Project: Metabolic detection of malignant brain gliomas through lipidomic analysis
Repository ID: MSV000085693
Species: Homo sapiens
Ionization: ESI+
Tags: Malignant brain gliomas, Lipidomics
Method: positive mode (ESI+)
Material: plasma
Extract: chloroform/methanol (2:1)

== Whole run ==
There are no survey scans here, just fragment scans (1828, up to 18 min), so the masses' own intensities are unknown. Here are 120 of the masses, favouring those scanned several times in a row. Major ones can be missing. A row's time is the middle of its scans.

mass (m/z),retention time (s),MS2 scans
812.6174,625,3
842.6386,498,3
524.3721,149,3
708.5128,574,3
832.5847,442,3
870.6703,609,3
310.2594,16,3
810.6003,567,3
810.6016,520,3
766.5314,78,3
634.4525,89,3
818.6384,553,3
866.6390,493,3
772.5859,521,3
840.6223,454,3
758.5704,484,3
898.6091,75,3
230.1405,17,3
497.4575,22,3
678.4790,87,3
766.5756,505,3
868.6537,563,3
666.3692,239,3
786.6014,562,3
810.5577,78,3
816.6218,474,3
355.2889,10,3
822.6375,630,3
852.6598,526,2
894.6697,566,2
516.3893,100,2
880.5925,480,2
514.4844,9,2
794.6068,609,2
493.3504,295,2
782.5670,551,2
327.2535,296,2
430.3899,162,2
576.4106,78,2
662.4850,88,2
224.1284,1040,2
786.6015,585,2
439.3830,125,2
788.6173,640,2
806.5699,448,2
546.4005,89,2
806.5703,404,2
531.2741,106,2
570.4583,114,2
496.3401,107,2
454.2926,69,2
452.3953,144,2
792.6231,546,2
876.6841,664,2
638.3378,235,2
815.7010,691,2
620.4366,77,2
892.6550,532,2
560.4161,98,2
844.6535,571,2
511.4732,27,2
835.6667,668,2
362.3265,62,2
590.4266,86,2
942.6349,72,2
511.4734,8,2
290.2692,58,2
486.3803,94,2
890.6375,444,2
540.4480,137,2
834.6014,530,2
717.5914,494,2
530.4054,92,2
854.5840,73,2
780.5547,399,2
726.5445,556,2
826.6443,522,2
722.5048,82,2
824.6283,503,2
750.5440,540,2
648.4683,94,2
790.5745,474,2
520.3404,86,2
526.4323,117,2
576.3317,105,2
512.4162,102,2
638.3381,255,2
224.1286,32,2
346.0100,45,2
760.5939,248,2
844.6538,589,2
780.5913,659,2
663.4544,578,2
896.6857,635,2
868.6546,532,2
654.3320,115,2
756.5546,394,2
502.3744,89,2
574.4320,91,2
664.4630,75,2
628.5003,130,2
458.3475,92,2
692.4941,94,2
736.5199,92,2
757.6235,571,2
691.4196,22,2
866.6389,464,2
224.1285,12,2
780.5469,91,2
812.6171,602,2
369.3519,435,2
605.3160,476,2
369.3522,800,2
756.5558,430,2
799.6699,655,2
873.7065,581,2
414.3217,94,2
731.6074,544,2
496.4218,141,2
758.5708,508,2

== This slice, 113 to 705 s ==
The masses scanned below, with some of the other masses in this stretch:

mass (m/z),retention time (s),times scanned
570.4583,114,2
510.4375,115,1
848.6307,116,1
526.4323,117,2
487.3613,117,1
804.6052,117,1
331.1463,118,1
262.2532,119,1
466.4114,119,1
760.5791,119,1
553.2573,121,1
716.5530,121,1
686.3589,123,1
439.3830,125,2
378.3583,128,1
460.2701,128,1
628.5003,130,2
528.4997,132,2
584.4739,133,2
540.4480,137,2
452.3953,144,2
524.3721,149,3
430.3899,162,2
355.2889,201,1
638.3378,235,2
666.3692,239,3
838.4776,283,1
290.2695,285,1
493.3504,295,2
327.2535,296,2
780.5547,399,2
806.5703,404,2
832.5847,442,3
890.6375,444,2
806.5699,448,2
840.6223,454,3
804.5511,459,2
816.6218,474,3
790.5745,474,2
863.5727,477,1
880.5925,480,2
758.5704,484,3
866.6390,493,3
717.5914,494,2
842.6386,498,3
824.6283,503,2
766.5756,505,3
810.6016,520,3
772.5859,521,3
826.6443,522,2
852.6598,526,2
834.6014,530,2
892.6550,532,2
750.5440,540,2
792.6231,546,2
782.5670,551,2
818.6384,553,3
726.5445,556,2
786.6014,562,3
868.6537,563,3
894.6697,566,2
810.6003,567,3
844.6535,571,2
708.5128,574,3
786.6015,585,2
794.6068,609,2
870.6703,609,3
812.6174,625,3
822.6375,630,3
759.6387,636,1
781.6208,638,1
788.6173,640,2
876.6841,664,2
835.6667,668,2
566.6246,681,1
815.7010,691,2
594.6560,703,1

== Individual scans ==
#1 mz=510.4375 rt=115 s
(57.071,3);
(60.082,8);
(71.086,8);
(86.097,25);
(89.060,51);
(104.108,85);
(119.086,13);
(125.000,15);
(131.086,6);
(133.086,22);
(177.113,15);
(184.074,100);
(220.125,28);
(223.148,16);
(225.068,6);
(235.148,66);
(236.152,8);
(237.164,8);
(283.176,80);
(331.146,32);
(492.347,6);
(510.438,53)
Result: Low-mass fragments fit 133.086 C6H13O3+, 131.086 C10H11+, 119.086 C9H11+, 104.108 C5H14NO+, 89.060 C4H9O2+, 86.097 C5H12N+. Possible markers: 133.086 (polyethylene glycol unit), 104.108 (choline), 89.060 (polyethylene glycol unit).

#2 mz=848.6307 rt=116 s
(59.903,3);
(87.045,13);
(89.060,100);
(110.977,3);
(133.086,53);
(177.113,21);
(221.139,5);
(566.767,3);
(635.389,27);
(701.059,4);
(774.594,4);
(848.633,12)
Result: Ion formula probably C42H90NO15+. Estimated probability 0.58.
Chance of each structure for C42H86O15 [M+NH4]+:
  CCCCCCCCCCCCCCOCCOCCOCCOCCOCCOCCOCCOCCOCCOCCOCCOCCOCCOCCO 46%
  something else 54%
Peak assignments:
  87.045 = C4H7O2+
  89.060 = C4H9O2+
  133.086 = C6H13O3+
  177.113 = C8H17O4+
  221.139 = C10H21O5+
  635.389 = C28H59O15+
  848.633 = precursor

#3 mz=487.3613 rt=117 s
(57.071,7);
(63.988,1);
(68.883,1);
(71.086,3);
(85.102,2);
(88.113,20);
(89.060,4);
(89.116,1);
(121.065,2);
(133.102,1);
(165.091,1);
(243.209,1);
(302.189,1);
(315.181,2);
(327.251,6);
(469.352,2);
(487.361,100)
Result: Ion formula probably C25H52NaO7+. Estimated probability 0.63.
Peak assignments:
  57.071 = C4H9+
  71.086 = C5H11+
  85.102 = C6H13+
  121.065 = C8H9O+
  133.102 = C10H13+
  165.091 = C10H13O2+
  327.251 = C17H36NaO4+
  469.352 = C25H50NaO6+
  487.361 = precursor

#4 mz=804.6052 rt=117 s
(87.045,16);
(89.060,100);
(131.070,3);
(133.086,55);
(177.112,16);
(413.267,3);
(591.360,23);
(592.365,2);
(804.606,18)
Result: Ion formula probably C40H86NO14+. Estimated probability 0.50.
Chance of each structure for C40H82O14 [M+NH4]+:
  CCCCCCCCCCCCCCOCCOCCOCCOCCOCCOCCOCCOCCOCCOCCOCCOCCOCCO 42%
  something else 58%
Peak assignments:
  87.045 = C4H7O2+
  89.060 = C4H9O2+
  133.086 = C6H13O3+
  177.112 = C8H17O4+
  591.360 = C26H55O14+
  804.606 = precursor

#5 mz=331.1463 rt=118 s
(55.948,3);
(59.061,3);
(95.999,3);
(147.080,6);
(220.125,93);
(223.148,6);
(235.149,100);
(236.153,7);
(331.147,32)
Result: Ranked ion formulas (unconfirmed): C19H24O3P+ 0.16.

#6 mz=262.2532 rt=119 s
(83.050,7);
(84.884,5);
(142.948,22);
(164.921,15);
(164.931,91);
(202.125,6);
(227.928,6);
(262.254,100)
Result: Ion formula probably C18H32N+. Possibly formed in the source. Some main peaks are unassigned, so the spectrum may be mixed.

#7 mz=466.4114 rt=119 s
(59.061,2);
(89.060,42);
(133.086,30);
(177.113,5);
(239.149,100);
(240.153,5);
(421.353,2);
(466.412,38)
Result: Likely formula C25H52O6 ([M+NH4]+, ion C25H56NO6+). Estimated probability 0.89.
Chance of each structure for C25H52O6 [M+NH4]+:
  CCCCCCCCCCCCCCCOCCOCCOCCOCCOCCO 29%
  CCCCCCCCCCCCCC(C)OCCOCCOCCOCCOCCO (in silico) 6%
  something else 65%
Peak assignments:
  239.149 = C10H23O6+
  466.412 = precursor

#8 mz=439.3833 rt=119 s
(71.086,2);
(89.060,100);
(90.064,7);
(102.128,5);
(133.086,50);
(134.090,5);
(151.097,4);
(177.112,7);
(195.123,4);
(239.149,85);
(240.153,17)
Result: Likely formula C23H48O6 ([M+NH4]+, ion C23H52NO6+). The selected precursor is its M+1 isotope peak. Estimated probability 0.92.

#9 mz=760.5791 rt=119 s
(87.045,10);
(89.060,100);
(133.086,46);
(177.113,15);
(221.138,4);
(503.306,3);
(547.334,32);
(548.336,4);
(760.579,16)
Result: Likely formula C38H78O13 ([M+NH4]+, ion C38H82NO13+). Estimated probability 0.81. Likely class: Organooxygen compounds.
Chance of each structure for C38H78O13 [M+NH4]+:
  CCCCCCCCCCCCCCOCCOCCOCCOCCOCCOCCOCCOCCOCCOCCOCCOCCO 36%
  CCCCCCCCCCCCC(C)OCCOCCOCCOCCOCCOCCOCCOCCOCCOCCOCCOCCO (in silico) 3%
  something else 61%
Peak assignments:
  87.045 = C4H7O2+
  89.060 = C4H9O2+
  133.086 = C6H13O3+
  177.113 = C8H17O4+
  221.138 = C10H21O5+
  547.334 = C24H51O13+
  760.579 = precursor

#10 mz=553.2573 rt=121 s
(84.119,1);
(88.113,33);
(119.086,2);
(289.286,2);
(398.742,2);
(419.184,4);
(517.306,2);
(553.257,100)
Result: Low-mass fragments fit 119.086 C9H11+, 88.113 C5H14N+.

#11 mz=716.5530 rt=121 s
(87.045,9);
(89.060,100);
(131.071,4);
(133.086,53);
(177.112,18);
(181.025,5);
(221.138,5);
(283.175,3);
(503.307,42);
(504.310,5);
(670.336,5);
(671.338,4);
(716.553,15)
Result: Likely formula C36H74O12 ([M+NH4]+, ion C36H78NO12+). Estimated probability 0.77. Likely class: Organooxygen compounds.
Chance of each structure for C36H74O12 [M+NH4]+:
  CCCCCCCCCCCCCCOCCOCCOCCOCCOCCOCCOCCOCCOCCOCCOCCO 46%
  something else 54%
Peak assignments:
  87.045 = C4H7O2+
  89.060 = C4H9O2+
  131.071 = C6H11O3+
  133.086 = C6H13O3+
  177.112 = C8H17O4+
  503.307 = C22H47O12+
  716.553 = precursor

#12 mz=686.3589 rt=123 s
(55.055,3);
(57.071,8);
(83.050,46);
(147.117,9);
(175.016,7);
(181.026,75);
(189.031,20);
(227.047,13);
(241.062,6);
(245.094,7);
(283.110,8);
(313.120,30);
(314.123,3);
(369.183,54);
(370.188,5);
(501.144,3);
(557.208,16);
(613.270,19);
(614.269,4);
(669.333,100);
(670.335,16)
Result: Likely formula C34H54O9P2 ([M+NH4]+, ion C34H58NO9P2+). Estimated probability 0.80.
Peak assignments:
  57.071 = C4H9+
  83.050 = C5H7O+
  147.117 = C11H15+
  175.016 = C6H8O4P+
  181.026 = C5H10O5P+
  189.031 = C7H10O4P+
  227.047 = C10H12O4P+
  245.094 = C11H18O4P+
  283.110 = C14H20O4P+
  313.120 = C15H22O5P+
  369.183 = C19H30O5P+
  557.208 = C26H39O9P2+
  613.270 = C30H47O9P2+
  669.333 = C34H55O9P2+

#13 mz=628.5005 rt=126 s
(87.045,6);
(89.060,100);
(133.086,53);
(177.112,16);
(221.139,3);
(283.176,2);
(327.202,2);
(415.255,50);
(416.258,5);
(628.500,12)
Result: Ion formula probably C32H70NO10+. Estimated probability 0.64.
Chance of each structure for C32H66O10 [M+NH4]+:
  CCCCCCCCCCCCCCOCCOCCOCCOCCOCCOCCOCCOCCOCCO 44%
  something else 56%
Peak assignments:
  87.045 = C4H7O2+
  89.060 = C4H9O2+
  133.086 = C6H13O3+
  177.112 = C8H17O4+
  415.255 = C18H39O10+
  628.500 = precursor

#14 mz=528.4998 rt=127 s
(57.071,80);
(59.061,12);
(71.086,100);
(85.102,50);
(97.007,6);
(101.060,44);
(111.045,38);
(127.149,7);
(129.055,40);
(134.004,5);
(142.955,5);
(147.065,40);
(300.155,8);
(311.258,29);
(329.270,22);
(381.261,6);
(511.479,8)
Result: Likely formula C32H62O4 ([M+NH4]+, ion C32H66NO4+). Estimated probability 0.88.
Chance of each structure for C32H62O4 [M+NH4]+:
  bis(11-methyldodecyl) hexanedioate, CC(C)CCCCCCCCCCOC(=O)CCCCC(=O)OCCCCCCCCCCC(C)C 16%
  ditridecyl hexanedioate, CCCCCCCCCCCCCOC(=O)CCCCC(=O)OCCCCCCCCCCCCC 12%
  something else 72%
Peak assignments:
  57.071 = C4H9+
  71.086 = C5H11+
  85.102 = C6H13+
  101.060 = C5H9O2+
  111.045 = C6H7O2+
  127.149 = C9H19+
  129.055 = C6H9O3+
  147.065 = C6H11O4+
  329.270 = C19H37O4+

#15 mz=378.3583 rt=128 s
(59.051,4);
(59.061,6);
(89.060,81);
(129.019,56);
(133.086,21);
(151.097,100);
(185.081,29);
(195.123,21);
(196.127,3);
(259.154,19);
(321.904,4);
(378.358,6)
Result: Ion formula probably C21H48NO4+. Estimated probability 0.62.
Chance of each structure for C21H44O4 [M+NH4]+:
  2-[2-(2-pentadecoxyethoxy)ethoxy]ethanol, CCCCCCCCCCCCCCCOCCOCCOCCO 47%
  something else 53%
Peak assignments:
  151.097 = C6H15O4+
  378.358 = precursor

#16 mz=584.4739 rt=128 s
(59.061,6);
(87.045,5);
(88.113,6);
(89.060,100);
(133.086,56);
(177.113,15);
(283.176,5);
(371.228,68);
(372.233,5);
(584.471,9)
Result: [M+NH4]+ of C30H62O9; a weak lead is CCCCCCCCCCCCCCOCCOCCOCCOCCOCCOCCOCCOCCO or something close to it. Estimated probability 0.59.
Peak assignments:
  87.045 = C4H7O2+
  89.060 = C4H9O2+
  133.086 = C6H13O3+
  177.113 = C8H17O4+
  283.176 = C12H27O7+
  371.228 = C16H35O9+
  584.471 = precursor

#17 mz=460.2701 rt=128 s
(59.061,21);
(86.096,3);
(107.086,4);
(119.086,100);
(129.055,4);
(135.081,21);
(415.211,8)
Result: Ranked ion formulas (unconfirmed): C26H38NO6+ 0.73. If C26H38NO6+: peaks explained: 135.081 C9H11O+, 119.086 C9H11+, 107.086 C8H11+.

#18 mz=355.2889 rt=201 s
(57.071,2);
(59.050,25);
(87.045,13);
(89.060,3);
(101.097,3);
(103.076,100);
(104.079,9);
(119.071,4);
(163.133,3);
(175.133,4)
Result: Likely formula C17H36O6 ([M+NH4]+, ion C17H40NO6+). The selected precursor is its M+1 isotope peak. Estimated probability 0.85.

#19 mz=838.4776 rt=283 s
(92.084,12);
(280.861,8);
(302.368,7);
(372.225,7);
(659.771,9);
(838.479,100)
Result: Ion formula probably C48H69KN3O7+. Another ion of the same compound would help confirm this.

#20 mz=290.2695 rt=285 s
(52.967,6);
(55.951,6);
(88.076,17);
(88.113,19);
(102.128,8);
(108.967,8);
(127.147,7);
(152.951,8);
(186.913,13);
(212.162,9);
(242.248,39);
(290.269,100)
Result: Likely formula C16H35NO3 ([M+H]+, ion C16H36NO3+). Estimated probability 0.83.
Chance of each structure for C16H32O3 [M+NH4]+:
  16-hydroxypalmitic acid, O=C(O)CCCCCCCCCCCCCCCO 18%
  something else 82%
Peak assignments:
  88.076 = C4H10NO+
  88.113 = C5H14N+
  102.128 = C6H16N+
  242.248 = C15H32NO+
  290.269 = precursor

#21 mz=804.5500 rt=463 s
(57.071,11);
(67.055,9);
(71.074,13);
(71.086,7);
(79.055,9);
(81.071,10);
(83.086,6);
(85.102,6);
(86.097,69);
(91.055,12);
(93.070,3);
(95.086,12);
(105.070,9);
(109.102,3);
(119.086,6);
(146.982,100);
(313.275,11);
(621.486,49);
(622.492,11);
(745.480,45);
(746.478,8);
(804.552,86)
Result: Tentatively the lipid PC 36:4 (C44H80NO8P, [M+Na]+). Estimated probability 0.59.
Peak assignments:
  57.071 = C4H9+
  67.055 = C5H7+
  71.086 = C5H11+
  79.055 = C6H7+
  81.071 = C6H9+
  83.086 = C6H11+
  85.102 = C6H13+
  86.097 = C5H12N+
  91.055 = C7H7+
  95.086 = C7H11+
  105.070 = C8H9+
  119.086 = C9H11+
  146.982 = C2H5NaO4P+
  313.275 = C19H37O3+
  745.480 = C41H71NaO8P+
  746.478 = C40H70NNaO8P+
  804.552 = precursor

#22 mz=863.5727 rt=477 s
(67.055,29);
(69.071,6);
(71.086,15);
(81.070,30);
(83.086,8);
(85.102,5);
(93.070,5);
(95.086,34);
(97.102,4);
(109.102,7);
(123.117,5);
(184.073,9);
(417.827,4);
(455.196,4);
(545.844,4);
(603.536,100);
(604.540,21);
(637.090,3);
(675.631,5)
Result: Low-mass fragments fit 109.102 C8H13+, 95.086 C7H11+, 93.070 C7H9+, 83.086 C6H11+, 81.070 C6H9+, 69.071 C5H9+, 67.055 C5H7+.

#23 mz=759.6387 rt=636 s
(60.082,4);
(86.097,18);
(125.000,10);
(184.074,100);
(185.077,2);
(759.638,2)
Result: sphingomyelin; SM 38:1;O2; C43H87N2O6P; [M+H]+.
Peak assignments:
  86.097 = C5H12N+
  125.000 = C2H6O4P+
  184.074 = C5H15NO4P+
  759.638 = precursor

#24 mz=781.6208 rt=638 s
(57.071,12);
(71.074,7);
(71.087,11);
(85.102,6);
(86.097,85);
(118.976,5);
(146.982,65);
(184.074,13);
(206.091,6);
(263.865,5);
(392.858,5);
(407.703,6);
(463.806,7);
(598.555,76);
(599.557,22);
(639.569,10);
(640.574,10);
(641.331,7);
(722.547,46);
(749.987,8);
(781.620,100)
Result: Appears at about the same time as scan 23, and the two masses fit one molecule, C43H87N2O6P, as [M+H]+ there and [M+Na]+ here. So this ion is probably C43H87N2NaO6P+.
Peak assignments:
  57.071 = C4H9+
  71.087 = C5H11+
  85.102 = C6H13+
  86.097 = C5H12N+
  146.982 = C2H5NaO4P+
  598.555 = C38H73NNaO2+
  722.547 = C40H78NNaO6P+
  781.620 = precursor

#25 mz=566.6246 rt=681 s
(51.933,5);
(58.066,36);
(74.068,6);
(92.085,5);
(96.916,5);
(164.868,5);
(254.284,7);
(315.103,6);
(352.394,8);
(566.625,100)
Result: The ion is C38H80NO+. A better scan would help confirm this. Estimated probability 0.93.
Peak assignments:
  58.066 = C3H8N+
  352.394 = C24H50N+
  566.625 = precursor

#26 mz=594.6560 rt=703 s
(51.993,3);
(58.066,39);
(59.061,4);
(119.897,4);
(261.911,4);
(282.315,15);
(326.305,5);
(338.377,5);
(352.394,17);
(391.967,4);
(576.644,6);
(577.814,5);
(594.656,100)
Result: The ion is C40H84NO+.

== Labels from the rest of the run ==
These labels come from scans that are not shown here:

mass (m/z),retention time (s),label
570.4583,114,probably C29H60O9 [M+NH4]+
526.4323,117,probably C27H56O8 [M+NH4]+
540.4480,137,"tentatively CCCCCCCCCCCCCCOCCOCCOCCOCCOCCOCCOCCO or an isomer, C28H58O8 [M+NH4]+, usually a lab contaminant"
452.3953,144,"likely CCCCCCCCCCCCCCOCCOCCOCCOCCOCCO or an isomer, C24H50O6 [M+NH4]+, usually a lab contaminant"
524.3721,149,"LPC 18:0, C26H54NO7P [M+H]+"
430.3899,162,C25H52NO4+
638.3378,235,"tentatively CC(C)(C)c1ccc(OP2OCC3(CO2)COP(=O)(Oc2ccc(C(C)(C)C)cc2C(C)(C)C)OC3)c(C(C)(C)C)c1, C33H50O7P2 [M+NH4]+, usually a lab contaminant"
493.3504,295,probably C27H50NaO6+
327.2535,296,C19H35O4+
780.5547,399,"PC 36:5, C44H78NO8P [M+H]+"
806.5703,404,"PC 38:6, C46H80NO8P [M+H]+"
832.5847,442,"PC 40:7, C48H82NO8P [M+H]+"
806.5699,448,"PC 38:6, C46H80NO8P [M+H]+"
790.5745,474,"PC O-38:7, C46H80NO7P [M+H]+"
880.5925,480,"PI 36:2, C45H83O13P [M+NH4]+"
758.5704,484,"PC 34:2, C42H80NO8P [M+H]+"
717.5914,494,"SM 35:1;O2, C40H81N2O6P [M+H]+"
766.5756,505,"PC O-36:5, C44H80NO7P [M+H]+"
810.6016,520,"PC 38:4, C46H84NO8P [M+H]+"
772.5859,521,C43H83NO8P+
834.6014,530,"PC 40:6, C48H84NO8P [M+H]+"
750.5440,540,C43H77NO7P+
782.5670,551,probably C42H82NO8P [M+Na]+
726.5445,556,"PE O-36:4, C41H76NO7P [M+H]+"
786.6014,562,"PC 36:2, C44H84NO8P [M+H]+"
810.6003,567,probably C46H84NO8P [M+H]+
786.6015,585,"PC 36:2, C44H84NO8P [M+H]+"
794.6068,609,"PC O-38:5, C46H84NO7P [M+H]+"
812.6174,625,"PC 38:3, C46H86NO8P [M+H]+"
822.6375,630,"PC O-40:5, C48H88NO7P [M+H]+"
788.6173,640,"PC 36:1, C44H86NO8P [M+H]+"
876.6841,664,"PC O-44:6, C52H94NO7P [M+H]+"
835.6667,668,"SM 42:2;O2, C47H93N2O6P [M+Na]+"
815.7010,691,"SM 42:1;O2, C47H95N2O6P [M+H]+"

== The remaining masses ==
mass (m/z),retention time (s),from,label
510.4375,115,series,"likely an ethoxylated polymer, one of a series with steps of C2H4O"
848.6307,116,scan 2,"tentatively C42H90NO15+, in a PEG-type series, so probably a contaminant"
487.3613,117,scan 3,tentatively C25H52NaO7+
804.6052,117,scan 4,"tentatively C40H86NO14+, in a PEG-type series, so probably a contaminant"
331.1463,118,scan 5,unlabelled
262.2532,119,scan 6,tentatively C18H32N+ (the spectrum may be mixed)
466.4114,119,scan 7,"probably C25H52O6 [M+NH4]+, in a PEG-type series, so probably a contaminant"
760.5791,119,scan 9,"probably C38H78O13 [M+NH4]+, in a PEG-type series, so probably a contaminant"
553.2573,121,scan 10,unlabelled
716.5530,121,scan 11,"probably C36H74O12 [M+NH4]+, in a PEG-type series, so probably a contaminant"
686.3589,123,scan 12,probably C34H54O9P2 [M+NH4]+
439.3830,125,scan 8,perhaps an isotope peak of C23H52NO6+
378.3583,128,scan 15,"tentatively C21H48NO4+, in a PEG-type series, so probably a contaminant"
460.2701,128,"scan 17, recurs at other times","unlabelled (perhaps background, or a peak's tail)"
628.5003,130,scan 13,"tentatively C32H70NO10+, in a PEG-type series, so probably a contaminant"
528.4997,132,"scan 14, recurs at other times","probably C32H62O4 [M+NH4]+ (perhaps background, or a peak's tail)"
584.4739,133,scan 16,"tentatively CCCCCCCCCCCCCCOCCOCCOCCOCCOCCOCCOCCOCCO or an isomer, C30H62O9 [M+NH4]+, usually a lab contaminant"
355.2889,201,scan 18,perhaps an isotope peak of C17H40NO6+
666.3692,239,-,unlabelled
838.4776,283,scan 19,tentatively C48H69KN3O7+
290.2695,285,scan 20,probably C16H35NO3 [M+H]+
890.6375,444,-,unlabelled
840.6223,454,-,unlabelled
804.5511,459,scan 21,"tentatively PC 36:4, C44H80NO8P [M+Na]+"
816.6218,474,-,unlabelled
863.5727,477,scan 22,unlabelled
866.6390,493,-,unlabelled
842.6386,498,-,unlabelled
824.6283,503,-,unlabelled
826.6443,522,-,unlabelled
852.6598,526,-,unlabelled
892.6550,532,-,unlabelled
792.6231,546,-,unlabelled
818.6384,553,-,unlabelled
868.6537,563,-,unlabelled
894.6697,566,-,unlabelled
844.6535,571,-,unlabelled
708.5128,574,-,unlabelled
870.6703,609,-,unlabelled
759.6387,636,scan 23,"SM 38:1;O2, C43H87N2O6P [M+H]+"
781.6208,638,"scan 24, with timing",probably [M+Na]+ of the molecule that gives 759.6387 (SM 38:1;O2)
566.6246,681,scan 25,probably C38H80NO+
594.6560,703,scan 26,probably C40H84NO+

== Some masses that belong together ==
- At 636 s, 2 masses probably come from one molecule, SM 38:1;O2 (C43H87N2O6P): 759.6387 [M+H]+ and 781.6208 [M+Na]+.